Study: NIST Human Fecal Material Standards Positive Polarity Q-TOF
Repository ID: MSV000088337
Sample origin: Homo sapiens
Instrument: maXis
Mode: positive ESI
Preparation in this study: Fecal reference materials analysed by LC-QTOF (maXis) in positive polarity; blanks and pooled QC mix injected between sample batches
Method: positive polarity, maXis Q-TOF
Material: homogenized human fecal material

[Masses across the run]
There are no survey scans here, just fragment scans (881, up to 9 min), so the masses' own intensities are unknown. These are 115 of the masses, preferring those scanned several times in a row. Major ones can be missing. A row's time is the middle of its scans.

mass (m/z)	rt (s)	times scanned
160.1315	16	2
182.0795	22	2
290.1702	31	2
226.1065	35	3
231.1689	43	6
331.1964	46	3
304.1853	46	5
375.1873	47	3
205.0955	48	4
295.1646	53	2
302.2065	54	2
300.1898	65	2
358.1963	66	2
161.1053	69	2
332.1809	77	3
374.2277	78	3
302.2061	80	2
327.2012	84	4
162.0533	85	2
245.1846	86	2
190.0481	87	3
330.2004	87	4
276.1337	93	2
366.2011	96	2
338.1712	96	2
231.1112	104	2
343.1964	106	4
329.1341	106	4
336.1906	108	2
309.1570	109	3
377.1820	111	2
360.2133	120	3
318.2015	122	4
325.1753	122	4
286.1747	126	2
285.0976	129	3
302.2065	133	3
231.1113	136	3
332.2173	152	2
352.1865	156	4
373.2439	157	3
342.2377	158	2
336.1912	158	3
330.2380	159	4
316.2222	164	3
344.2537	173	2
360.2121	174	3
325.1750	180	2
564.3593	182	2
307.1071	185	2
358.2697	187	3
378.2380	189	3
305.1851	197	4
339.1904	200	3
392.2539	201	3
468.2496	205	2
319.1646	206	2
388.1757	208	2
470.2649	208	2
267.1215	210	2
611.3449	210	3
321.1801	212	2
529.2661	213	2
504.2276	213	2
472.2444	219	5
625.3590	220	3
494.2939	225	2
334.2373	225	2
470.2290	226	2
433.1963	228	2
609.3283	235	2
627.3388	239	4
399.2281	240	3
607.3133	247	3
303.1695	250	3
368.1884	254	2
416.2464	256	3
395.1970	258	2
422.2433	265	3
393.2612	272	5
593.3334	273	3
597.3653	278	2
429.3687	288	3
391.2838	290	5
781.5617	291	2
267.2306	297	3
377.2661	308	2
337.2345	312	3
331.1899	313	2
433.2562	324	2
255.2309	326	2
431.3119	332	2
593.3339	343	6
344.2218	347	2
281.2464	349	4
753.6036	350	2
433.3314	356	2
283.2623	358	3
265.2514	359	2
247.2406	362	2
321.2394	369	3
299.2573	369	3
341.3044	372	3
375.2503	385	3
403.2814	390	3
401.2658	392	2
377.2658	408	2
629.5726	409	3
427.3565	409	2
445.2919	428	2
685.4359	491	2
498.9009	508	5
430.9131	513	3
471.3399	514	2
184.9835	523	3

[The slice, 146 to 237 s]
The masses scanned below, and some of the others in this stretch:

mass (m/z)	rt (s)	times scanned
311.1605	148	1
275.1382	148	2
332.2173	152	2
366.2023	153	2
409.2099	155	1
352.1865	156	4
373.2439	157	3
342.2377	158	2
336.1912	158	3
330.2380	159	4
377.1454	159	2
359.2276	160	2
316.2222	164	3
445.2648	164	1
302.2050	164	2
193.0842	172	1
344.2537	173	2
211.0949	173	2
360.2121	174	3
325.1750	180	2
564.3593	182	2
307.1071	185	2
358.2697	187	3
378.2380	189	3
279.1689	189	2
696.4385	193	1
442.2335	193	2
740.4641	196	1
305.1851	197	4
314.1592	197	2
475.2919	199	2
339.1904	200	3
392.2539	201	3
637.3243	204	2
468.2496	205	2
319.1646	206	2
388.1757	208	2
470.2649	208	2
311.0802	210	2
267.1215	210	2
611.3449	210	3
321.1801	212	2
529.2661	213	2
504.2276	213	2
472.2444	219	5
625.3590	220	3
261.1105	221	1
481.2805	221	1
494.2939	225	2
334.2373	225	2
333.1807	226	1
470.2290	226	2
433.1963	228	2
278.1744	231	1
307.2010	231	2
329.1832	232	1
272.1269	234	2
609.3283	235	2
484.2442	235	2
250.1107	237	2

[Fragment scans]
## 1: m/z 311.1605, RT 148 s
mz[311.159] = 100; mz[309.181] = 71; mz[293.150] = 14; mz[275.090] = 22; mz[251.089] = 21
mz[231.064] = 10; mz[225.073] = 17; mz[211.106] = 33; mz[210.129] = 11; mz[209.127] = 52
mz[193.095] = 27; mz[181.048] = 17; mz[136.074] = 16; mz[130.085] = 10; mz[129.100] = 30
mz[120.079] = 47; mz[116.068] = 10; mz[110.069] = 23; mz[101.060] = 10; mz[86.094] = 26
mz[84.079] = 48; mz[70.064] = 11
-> Small ions: 86.094 C5H12N+, 84.079 C5H10N+, 70.064 C4H8N+. Possible markers: 86.094 (leucine or isoleucine immonium), 84.079 (lysine or pipecolate immonium), 70.064 (proline immonium).

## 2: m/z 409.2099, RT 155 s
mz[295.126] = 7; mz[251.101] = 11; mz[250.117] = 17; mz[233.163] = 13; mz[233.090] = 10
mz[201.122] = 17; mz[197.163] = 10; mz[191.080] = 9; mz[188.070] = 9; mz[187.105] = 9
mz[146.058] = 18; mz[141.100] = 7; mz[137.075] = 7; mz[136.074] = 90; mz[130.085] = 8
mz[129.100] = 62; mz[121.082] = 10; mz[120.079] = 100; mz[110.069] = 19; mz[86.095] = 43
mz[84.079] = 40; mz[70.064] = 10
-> Tentatively Tyr-Leu-Asn, CC(C)CC(NC(=O)C(N)Cc1ccc(O)cc1)C(=O)NC(CC(N)=O)C(=O)O or a related isomer (C19H28N4O6, [M+H]+). (p = 0.51).
Peak formulas, by exact mass: 70.064 C4H8N+; 84.079 C5H10N+; 86.095 C5H12N+; 110.069 C5H8N3+; 129.100 C6H13N2O+; 130.085 C6H12NO2+; 136.074 C8H10NO+; 141.100 C7H13N2O+; 146.058 C9H8NO+; 187.105 C8H15N2O3+; 188.070 C11H10NO2+; 191.080 C10H11N2O2+; 197.163 C11H21N2O+; 201.122 C9H17N2O3+; 233.090 C12H13N2O3+; 233.163 C14H21N2O+; 250.117 C12H16N3O3+; 251.101 C12H15N2O4+; 295.126 C14H19N2O5+

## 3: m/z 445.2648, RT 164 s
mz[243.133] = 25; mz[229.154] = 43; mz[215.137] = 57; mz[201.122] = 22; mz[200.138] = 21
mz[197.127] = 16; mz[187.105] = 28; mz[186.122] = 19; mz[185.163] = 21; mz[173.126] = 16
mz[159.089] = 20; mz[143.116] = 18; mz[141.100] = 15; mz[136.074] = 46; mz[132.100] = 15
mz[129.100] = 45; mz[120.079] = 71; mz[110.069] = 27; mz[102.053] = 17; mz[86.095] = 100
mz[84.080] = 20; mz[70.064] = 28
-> Likely formula C20H36N4O7 ([M+H]+, ion C20H37N4O7+). (p = 0.81).
Peak formulas, by exact mass: 70.064 C4H8N+; 84.080 C5H10N+; 86.095 C5H12N+; 102.053 C4H8NO2+; 110.069 C5H8N3+; 129.100 C6H13N2O+; 132.100 C6H14NO2+; 136.074 C8H10NO+; 141.100 C7H13N2O+; 143.116 C7H15N2O+; 159.089 C10H11N2+; 173.126 C8H17N2O2+; 185.163 C10H21N2O+; 186.122 C8H16N3O2+; 187.105 C8H15N2O3+; 197.127 C10H17N2O2+; 200.138 C9H18N3O2+; 201.122 C9H17N2O3+; 215.137 C10H19N2O3+; 229.154 C14H19N3+•; 243.133 C11H19N2O4+

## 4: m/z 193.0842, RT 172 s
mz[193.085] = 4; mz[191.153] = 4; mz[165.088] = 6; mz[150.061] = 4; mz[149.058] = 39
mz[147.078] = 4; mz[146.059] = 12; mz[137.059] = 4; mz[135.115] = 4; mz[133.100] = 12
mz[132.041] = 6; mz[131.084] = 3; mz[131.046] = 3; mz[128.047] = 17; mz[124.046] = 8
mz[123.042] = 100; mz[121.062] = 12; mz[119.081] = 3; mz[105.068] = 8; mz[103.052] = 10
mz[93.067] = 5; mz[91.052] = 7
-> The ion is C11H13O3+. (p = 1.00).
Peak formulas, by exact mass: 91.052 C7H7+; 103.052 C8H7+ loss of C3H6O3; 105.068 C8H9+ loss of C3H4O3; 123.042 C7H7O2+ loss of C4H6O; 137.059 C8H9O2+ loss of C3H4O; 147.078 C10H11O+ loss of CH2O2; 149.058 C9H9O2+ loss of C2H4O; 165.088 C10H13O2+ loss of CO; 193.085 precursor

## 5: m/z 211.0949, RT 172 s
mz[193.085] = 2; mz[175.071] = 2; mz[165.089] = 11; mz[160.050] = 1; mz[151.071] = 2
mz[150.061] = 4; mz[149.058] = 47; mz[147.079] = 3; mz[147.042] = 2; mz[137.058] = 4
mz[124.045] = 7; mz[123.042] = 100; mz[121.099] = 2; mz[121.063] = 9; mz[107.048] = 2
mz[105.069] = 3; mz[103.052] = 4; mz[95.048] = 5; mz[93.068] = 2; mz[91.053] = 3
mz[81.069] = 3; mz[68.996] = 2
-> [M+H]+ of C11H14O4; best candidate, uncertain: O=C(O)CCCCc1cc(O)cc(O)c1. (p = 0.59).
Chance of each structure for C11H14O4 [M+H]+: O=C(O)CCCCc1cc(O)cc(O)c1 (0.59); 5-34DiHydroxyPhenylValeric acid, O=C(O)CCCCc1ccc(O)c(O)c1 (0.06); not listed (0.35)
Peak formulas, by exact mass: 95.048 C6H7O+; 121.063 C8H9O+ loss of C3H6O3; 123.042 C7H7O2+ loss of C4H8O2; 149.058 C9H9O2+ loss of C2H6O2; 165.089 C10H13O2+ loss of CH2O2

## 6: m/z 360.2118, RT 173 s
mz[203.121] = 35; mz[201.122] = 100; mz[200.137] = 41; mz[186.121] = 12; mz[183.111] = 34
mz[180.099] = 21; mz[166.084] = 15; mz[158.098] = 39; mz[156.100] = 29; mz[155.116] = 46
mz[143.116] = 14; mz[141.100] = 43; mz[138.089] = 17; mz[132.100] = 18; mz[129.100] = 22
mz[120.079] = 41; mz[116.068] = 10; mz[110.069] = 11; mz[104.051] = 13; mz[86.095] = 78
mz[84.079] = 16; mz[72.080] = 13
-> Likely formula C16H29N3O6 ([M+H]+, ion C16H30N3O6+). (p = 0.97). Likely class: Polypeptides.
Peak formulas, by exact mass: 72.080 C4H10N+; 84.079 C5H10N+; 86.095 C5H12N+; 110.069 C5H8N3+; 116.068 C5H10NO2+; 129.100 C6H13N2O+; 132.100 C6H14NO2+; 138.089 C8H12NO+; 141.100 C7H13N2O+; 143.116 C7H15N2O+; 155.116 C8H15N2O+; 156.100 C8H14NO2+; 166.084 C9H12NO2+; 180.099 C10H14NO2+; 183.111 C9H15N2O2+; 186.121 C8H16N3O2+; 200.137 C9H18N3O2+; 201.122 C9H17N2O3+

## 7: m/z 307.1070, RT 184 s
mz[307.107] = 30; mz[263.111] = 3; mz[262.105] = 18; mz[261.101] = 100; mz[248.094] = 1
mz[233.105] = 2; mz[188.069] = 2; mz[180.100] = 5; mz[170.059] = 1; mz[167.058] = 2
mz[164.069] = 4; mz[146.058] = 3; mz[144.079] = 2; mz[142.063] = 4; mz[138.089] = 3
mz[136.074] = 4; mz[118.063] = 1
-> Likely formula C18H14N2O3 ([M+H]+, ion C18H15N2O3+). (p = 0.92).
Peak formulas, by exact mass: 261.101 C17H13N2O+ loss of CH2O2; 307.107 precursor

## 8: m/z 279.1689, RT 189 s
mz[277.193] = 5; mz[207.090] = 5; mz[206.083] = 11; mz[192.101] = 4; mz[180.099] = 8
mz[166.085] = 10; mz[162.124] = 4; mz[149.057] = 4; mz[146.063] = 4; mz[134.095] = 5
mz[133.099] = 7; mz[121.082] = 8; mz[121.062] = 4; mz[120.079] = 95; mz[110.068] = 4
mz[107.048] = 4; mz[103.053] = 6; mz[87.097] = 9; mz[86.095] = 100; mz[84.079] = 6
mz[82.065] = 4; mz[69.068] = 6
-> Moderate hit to H-Leu-Phe-OH, CC(C)CC(N)C(=O)NC(Cc1ccccc1)C(=O)O; C15H22N2O3 as [M+H]+. The formula is firmer than the structure. Compound class: Organic acids and derivatives / Carboxylic acids and derivatives.
Peak formulas, by exact mass: 86.095 C5H12N+; 103.053 C8H7+; 121.062 C8H9O+; 166.085 C9H12NO2+

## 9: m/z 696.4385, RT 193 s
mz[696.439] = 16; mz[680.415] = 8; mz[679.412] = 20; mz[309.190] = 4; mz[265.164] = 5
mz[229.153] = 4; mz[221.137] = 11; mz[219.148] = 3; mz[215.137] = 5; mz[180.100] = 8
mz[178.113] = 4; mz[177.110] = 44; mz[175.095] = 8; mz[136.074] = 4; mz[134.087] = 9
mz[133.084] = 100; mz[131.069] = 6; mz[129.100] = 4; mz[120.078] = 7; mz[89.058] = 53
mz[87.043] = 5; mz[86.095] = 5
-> The ion is C30H66NO16+. (p = 0.99). Likely class: Organooxygen compounds.
Peak formulas, by exact mass: 87.043 C4H7O2+; 89.058 C4H9O2+; 131.069 C6H11O3+; 133.084 C6H13O3+; 175.095 C8H15O4+; 177.110 C8H17O4+; 180.100 C10H14NO2+; 221.137 C10H21O5+

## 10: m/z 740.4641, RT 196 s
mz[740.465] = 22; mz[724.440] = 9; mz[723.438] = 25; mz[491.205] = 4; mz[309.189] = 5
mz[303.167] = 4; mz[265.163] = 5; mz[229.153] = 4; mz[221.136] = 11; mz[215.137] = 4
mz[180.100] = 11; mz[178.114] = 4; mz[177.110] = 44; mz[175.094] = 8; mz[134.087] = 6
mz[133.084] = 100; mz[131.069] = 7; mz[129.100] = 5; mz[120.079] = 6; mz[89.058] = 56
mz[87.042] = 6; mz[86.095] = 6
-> The ion is C32H70NO17+. (p = 0.99). Likely class: Organooxygen compounds.
Peak formulas, by exact mass: 87.042 C4H7O2+; 89.058 C4H9O2+; 131.069 C6H11O3+; 133.084 C6H13O3+; 175.094 C8H15O4+; 177.110 C8H17O4+; 180.100 C10H14NO2+; 221.136 C10H21O5+; 265.163 C12H25O6+; 309.189 C14H29O7+

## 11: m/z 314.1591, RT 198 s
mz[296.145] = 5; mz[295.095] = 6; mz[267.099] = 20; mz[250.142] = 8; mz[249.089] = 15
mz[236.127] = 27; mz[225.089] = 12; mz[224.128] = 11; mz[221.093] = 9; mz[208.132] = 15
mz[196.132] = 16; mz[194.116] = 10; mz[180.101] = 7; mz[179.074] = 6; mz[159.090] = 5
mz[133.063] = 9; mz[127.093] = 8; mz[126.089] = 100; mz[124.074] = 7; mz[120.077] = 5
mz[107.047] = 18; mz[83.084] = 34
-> Level 4: C15H23NO6 | [M+H]+.
Peak formulas, by exact mass: 83.084 C6H11+; 107.047 C7H7O+; 124.074 C7H10NO+; 126.089 C7H12NO+; 133.063 C9H9O+; 180.101 C10H14NO2+; 194.116 C11H16NO2+; 196.132 C11H18NO2+; 208.132 C12H18NO2+; 225.089 C15H13O2+; 236.127 C13H18NO3+ loss of C2H6O3; 250.142 C14H20NO3+ loss of CH2O2 + H2O; 296.145 C15H22NO5+ loss of H2O

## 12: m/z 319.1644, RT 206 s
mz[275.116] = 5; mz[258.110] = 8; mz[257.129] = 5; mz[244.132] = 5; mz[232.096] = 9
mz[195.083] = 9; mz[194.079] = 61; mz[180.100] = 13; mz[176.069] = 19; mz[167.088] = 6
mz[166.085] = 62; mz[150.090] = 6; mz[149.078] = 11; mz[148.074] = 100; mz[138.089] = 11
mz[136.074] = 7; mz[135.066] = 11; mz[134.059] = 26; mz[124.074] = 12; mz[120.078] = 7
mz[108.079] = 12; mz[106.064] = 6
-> Likely formula C17H22N2O4 ([M+H]+, ion C17H23N2O4+). (p = 0.85).
Peak formulas, by exact mass: 106.064 C7H8N+; 108.079 C7H10N+; 124.074 C7H10NO+; 134.059 C8H8NO+; 135.066 C8H9NO+•; 136.074 C8H10NO+; 138.089 C8H12NO+; 148.074 C9H10NO+; 150.090 C9H12NO+; 166.085 C9H12NO2+; 176.069 C10H10NO2+; 180.100 C10H14NO2+; 194.079 C10H12NO3+; 232.096 C13H14NO3+ loss of C4H9NO; 244.132 C15H18NO2+ loss of C2H5NO2; 258.110 C15H16NO3+ loss of C2H7NO

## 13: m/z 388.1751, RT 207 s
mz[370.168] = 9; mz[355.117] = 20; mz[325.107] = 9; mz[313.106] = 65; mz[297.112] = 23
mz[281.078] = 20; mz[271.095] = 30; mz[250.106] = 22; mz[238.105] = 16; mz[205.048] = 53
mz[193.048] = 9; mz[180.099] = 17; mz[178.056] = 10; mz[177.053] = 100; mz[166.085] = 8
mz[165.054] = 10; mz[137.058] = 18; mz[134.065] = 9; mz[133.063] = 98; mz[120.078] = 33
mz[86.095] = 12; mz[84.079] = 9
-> The ion is C21H26NO6+. (p = 0.96).
Peak formulas, by exact mass: 84.079 C5H10N+; 86.095 C5H12N+; 133.063 C9H9O+; 137.058 C8H9O2+; 165.054 C9H9O3+; 166.085 C9H12NO2+; 177.053 C10H9O3+; 180.099 C10H14NO2+; 193.048 C10H9O4+; 205.048 C11H9O4+; 238.105 C12H16NO4+; 250.106 C13H16NO4+; 297.112 C21H15NO+•

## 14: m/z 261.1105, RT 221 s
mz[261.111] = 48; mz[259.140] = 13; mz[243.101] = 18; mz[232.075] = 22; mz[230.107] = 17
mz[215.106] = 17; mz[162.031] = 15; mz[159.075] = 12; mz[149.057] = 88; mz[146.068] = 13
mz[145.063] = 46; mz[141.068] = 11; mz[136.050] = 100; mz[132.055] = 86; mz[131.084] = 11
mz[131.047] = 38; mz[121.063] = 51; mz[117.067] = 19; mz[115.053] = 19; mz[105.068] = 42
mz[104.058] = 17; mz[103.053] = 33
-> The ion is C15H17O4+. (p = 0.99).
Peak formulas, by exact mass: 103.053 C8H7+; 105.068 C8H9+; 115.053 C9H7+; 121.063 C8H9O+; 131.047 C9H7O+; 131.084 C10H11+; 132.055 C9H8O+•; 136.050 C8H8O2+•; 141.068 C11H9+; 145.063 C10H9O+; 149.057 C9H9O2+; 261.111 precursor

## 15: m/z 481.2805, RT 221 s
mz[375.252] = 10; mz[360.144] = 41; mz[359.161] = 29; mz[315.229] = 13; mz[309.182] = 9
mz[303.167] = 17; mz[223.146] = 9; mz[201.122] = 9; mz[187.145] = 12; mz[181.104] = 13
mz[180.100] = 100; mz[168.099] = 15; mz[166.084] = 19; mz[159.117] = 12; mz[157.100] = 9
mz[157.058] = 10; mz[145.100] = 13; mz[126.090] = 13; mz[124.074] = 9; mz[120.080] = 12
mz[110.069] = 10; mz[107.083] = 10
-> Small ions: 157.100 C12H13+, 145.100 C11H13+, 126.090 C7H12NO+.

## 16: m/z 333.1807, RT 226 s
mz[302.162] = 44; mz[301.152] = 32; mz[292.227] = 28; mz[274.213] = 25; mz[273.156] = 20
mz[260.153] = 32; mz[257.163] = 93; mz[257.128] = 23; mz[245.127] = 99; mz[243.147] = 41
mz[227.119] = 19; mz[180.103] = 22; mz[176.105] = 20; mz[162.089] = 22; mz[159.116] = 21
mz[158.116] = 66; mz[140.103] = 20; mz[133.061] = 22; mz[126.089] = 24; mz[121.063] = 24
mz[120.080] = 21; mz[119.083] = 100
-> Reads as calcium adduct ion (CaC14H31NO5+). (p = 0.55)

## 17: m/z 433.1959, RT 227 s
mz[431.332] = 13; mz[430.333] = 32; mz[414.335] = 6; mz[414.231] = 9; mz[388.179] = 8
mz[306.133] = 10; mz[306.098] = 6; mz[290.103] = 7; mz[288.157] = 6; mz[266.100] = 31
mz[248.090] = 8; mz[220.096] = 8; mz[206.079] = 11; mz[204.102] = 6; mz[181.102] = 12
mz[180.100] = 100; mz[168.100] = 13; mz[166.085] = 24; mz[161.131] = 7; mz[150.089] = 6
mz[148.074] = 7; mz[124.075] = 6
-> Small ions: 161.131 C12H17+, 124.075 C7H10NO+.

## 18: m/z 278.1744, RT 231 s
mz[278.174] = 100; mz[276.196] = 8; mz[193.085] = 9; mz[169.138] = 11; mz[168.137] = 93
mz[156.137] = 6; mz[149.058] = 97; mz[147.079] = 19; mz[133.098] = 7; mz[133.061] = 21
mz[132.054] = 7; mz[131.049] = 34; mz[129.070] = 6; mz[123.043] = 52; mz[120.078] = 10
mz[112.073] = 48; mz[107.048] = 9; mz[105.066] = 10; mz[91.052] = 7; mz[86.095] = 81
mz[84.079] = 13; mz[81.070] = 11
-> [M+H]+ of C16H23NO3, probably O=C(CCCCc1ccc(O)c(O)c1)N1CCCCC1. (p = 0.75). Likely class: Piperidines.
Chance of each structure for C16H23NO3 [M+H]+: O=C(CCCCc1ccc(O)c(O)c1)N1CCCCC1 (0.75); not listed (0.25)
Peak formulas, by exact mass: 84.079 C5H10N+ tetrahydropyridinium (piperidine type); 86.095 C5H12N+ from *N1CCCCC1; 107.048 C7H7O+ hydroxybenzyl; 112.073 C6H10NO+ from *C(=O)N1CCCCC1; 123.043 C7H7O2+ from *Cc1ccc(O)c(O)c1; 129.070 C10H9+; 133.098 C10H13+; 147.079 C10H11O+; 149.058 C9H9O2+; 156.137 C9H18NO+ from *CCCC(=O)N1CCCCC1; 168.137 C10H18NO+ from *CCCCC(=O)N1CCCCC1; 193.085 C11H13O3+ from *C(=O)CCCCc1ccc(O)c(O)c1; 278.174 precursor

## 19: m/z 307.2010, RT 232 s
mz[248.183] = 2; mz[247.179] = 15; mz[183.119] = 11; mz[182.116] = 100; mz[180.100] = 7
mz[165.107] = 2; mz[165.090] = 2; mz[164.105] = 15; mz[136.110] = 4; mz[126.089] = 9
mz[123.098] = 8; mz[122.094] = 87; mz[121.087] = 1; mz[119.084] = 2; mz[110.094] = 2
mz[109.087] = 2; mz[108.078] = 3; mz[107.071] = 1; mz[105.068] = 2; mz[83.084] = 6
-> Ion formula probably C17H27N2O3+. (p = 0.51).
Peak formulas, by exact mass: 83.084 C6H11+; 122.094 C8H12N+; 126.089 C7H12NO+; 136.110 C9H14N+; 164.105 C10H14NO+; 180.100 C10H14NO2+; 182.116 C10H16NO2+; 247.179 C15H23N2O+ loss of C2H4O2

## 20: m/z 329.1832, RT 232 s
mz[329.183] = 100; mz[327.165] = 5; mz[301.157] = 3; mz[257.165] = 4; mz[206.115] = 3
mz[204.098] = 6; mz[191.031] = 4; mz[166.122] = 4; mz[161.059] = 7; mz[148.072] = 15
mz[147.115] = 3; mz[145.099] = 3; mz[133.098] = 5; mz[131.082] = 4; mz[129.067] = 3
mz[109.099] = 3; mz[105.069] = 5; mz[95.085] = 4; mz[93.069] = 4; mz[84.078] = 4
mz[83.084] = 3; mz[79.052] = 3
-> Small ions: 147.115 C11H15+, 105.069 C8H9+, 95.085 C7H11+, 93.069 C7H9+, 83.084 C6H11+.

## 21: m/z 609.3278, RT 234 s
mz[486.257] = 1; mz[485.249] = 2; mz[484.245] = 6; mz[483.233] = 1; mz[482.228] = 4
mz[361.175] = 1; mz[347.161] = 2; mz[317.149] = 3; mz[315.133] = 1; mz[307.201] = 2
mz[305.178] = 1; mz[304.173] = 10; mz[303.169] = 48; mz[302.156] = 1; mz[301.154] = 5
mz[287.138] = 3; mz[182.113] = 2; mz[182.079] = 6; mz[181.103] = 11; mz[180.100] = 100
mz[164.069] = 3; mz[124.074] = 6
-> Likely formula C33H44N4O7 ([M+H]+, ion C33H45N4O7+). (p = 0.87). Likely class: Tetrapyrroles and derivatives.
Peak formulas, by exact mass: 124.074 C7H10NO+; 180.100 C10H14NO2+; 182.079 C9H12NO3+; 484.245 C31H34NO4+

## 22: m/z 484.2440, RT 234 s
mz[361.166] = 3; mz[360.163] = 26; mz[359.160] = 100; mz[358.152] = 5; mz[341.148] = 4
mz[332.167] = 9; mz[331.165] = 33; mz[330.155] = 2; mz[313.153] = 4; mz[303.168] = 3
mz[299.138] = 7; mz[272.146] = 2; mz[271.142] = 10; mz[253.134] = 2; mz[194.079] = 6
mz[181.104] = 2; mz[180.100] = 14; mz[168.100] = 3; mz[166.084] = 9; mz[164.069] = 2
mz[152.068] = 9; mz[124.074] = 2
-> The ion is C26H34N3O6+. (p = 0.98). Likely class: Tetrapyrroles and derivatives.
Peak formulas, by exact mass: 152.068 C8H10NO2+; 166.084 C9H12NO2+; 180.100 C10H14NO2+; 194.079 C10H12NO3+; 271.142 C16H19N2O2+; 299.138 C17H19N2O3+; 331.165 C23H23O2+; 359.160 C24H23O3+

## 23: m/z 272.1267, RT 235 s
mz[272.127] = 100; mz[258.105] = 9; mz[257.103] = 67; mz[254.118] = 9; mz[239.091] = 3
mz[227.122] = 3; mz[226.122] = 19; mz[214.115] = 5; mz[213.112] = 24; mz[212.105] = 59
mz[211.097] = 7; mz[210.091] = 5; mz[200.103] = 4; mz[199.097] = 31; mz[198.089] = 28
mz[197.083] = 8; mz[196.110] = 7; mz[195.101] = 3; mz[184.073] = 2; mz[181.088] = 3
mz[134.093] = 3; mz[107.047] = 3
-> Likely formula C16H17NO3 ([M+H]+, ion C16H18NO3+). (p = 0.95).
Peak formulas, by exact mass: 107.047 C7H7O+; 196.110 C14H14N+ loss of C2H4O3; 197.083 C13H11NO+•; 198.089 C13H12NO+ loss of C3H6O2; 199.097 C13H13NO+•; 210.091 C14H12NO+ loss of C2H6O2; 211.097 C14H13NO+•; 212.105 C14H14NO+ loss of C2H4O2; 213.112 C14H15NO+•; 226.122 C15H16NO+ loss of CH2O2; 257.103 C15H15NO3+•; 272.127 precursor

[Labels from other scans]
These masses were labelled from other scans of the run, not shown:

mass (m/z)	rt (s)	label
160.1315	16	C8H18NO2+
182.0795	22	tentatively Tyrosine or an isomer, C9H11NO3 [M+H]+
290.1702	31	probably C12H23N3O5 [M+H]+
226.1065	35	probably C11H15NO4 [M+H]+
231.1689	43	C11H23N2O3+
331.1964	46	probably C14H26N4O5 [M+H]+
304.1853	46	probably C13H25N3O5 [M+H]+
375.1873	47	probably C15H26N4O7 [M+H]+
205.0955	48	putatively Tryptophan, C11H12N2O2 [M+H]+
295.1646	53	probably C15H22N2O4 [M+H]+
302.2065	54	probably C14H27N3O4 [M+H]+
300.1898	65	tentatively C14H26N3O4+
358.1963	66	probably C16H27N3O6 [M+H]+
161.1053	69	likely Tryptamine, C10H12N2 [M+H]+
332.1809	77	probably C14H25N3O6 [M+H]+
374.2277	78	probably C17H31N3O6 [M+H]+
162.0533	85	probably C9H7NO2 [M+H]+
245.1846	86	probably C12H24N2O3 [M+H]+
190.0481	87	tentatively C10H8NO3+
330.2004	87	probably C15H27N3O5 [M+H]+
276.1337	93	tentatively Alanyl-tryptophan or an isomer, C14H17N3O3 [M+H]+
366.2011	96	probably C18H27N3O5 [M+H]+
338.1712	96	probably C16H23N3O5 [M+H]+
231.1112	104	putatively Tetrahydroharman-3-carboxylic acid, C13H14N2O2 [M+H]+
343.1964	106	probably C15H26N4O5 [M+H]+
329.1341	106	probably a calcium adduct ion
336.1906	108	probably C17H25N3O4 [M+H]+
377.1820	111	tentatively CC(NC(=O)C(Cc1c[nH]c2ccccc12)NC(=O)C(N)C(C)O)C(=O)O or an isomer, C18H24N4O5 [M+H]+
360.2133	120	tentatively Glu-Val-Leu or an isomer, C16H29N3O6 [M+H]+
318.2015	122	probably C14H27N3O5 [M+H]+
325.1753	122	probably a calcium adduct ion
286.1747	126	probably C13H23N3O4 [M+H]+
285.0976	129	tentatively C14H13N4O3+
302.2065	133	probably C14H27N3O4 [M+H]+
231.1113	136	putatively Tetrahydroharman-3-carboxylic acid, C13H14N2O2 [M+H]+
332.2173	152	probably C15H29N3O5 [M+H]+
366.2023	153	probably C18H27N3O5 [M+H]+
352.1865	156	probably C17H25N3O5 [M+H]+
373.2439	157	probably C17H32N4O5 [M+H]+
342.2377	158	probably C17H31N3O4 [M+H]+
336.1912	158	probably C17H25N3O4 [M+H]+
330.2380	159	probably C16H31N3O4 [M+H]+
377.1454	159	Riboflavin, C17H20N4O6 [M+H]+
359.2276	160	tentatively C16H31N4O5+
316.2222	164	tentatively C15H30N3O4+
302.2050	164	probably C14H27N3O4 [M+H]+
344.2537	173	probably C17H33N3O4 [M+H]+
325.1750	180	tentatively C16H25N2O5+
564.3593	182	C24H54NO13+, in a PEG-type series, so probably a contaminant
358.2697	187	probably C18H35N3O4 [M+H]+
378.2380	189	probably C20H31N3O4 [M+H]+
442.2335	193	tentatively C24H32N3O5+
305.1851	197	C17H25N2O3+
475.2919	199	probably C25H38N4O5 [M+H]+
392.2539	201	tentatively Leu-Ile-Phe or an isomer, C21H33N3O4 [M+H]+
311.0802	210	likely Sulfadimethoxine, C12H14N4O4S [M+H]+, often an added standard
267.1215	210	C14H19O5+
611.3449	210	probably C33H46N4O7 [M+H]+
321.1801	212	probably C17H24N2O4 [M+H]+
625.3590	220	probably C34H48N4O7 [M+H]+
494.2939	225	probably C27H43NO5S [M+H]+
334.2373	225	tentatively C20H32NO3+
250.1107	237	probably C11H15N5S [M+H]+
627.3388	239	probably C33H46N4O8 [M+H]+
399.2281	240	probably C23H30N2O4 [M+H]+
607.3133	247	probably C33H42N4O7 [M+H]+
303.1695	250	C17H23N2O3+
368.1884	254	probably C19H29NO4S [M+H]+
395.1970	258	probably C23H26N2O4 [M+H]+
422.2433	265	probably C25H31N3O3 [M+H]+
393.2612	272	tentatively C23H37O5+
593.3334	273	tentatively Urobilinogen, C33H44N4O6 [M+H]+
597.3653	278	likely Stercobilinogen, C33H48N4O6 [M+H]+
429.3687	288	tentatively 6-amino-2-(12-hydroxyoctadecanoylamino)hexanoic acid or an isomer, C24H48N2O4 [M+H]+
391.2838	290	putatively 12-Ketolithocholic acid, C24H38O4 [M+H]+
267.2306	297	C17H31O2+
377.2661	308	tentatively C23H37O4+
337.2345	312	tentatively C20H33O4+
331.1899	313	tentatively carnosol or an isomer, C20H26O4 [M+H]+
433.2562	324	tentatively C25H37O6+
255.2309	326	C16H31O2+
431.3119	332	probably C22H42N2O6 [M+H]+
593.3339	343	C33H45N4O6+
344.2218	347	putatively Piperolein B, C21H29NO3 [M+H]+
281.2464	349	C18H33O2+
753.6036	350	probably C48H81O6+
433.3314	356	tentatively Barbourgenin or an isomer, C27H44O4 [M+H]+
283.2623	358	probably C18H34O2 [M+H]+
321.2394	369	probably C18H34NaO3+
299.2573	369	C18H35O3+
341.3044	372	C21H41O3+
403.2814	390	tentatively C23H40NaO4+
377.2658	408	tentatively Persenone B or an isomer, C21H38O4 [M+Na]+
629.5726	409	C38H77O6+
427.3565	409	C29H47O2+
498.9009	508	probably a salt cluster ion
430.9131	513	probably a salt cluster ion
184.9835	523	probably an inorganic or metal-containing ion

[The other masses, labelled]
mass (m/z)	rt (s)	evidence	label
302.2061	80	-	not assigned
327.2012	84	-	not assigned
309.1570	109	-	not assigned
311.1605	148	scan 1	not assigned
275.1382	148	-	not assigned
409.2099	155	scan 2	tentatively Tyr-Leu-Asn or an isomer, C19H28N4O6 [M+H]+
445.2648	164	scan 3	probably C20H36N4O7 [M+H]+
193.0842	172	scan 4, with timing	probably [M+H-H2O]+ of the molecule that gives 211.0949 (tentatively O=C(O)CCCCc1cc(O)cc(O)c1)
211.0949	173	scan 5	tentatively O=C(O)CCCCc1cc(O)cc(O)c1, C11H14O4 [M+H]+
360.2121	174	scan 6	probably C16H29N3O6 [M+H]+
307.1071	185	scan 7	probably C18H14N2O3 [M+H]+
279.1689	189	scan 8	tentatively H-Leu-Phe-OH or an isomer, C15H22N2O3 [M+H]+
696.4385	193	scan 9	C30H66NO16+, in a PEG-type series, so probably a contaminant
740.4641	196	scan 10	C32H70NO17+, in a PEG-type series, so probably a contaminant
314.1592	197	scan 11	probably C15H23NO6 [M+H]+
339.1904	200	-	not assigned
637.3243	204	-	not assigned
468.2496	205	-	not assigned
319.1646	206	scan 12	probably C17H22N2O4 [M+H]+
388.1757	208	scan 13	C21H26NO6+
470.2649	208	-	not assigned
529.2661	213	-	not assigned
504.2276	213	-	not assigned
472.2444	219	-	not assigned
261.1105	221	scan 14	C15H17O4+
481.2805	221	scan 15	not assigned
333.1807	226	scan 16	probably a calcium adduct ion
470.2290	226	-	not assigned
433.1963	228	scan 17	not assigned
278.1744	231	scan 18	likely O=C(CCCCc1ccc(O)c(O)c1)N1CCCCC1, C16H23NO3 [M+H]+
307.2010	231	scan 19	tentatively C17H27N2O3+
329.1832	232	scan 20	not assigned
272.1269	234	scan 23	probably C16H17NO3 [M+H]+
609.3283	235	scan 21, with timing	probably [M+H-H2O]+ of the molecule that gives 627.3388 (C33H46N4O8)
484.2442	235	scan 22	C26H34N3O6+
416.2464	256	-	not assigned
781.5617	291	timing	probably [2M+H]+ of the molecule that gives 391.2838 (putatively 12-Ketolithocholic acid)
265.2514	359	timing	probably [M+H-H2O]+ of the molecule that gives 283.2623 (C18H34O2)
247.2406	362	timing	probably [M+H-2H2O]+ of the molecule that gives 283.2623 (C18H34O2)
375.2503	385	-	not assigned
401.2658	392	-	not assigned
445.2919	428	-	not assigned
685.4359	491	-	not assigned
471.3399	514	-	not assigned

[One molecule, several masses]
- At 173 s, 2 masses probably come from one molecule, tentatively O=C(O)CCCCc1cc(O)cc(O)c1 (C11H14O4): 211.0949 [M+H]+ and 193.0842 [M+H-H2O]+.
- At 239 s, 2 masses probably come from one molecule, C33H46N4O8: 627.3388 [M+H]+ and 609.3283 [M+H-H2O]+.
- At 290 s, 2 masses probably come from one molecule, putatively 12-Ketolithocholic acid (C24H38O4): 391.2838 [M+H]+ and 781.5617 [2M+H]+.
- At 358 s, 3 masses probably come from one molecule, C18H34O2: 283.2623 [M+H]+, 265.2514 [M+H-H2O]+ and 247.2406 [M+H-2H2O]+.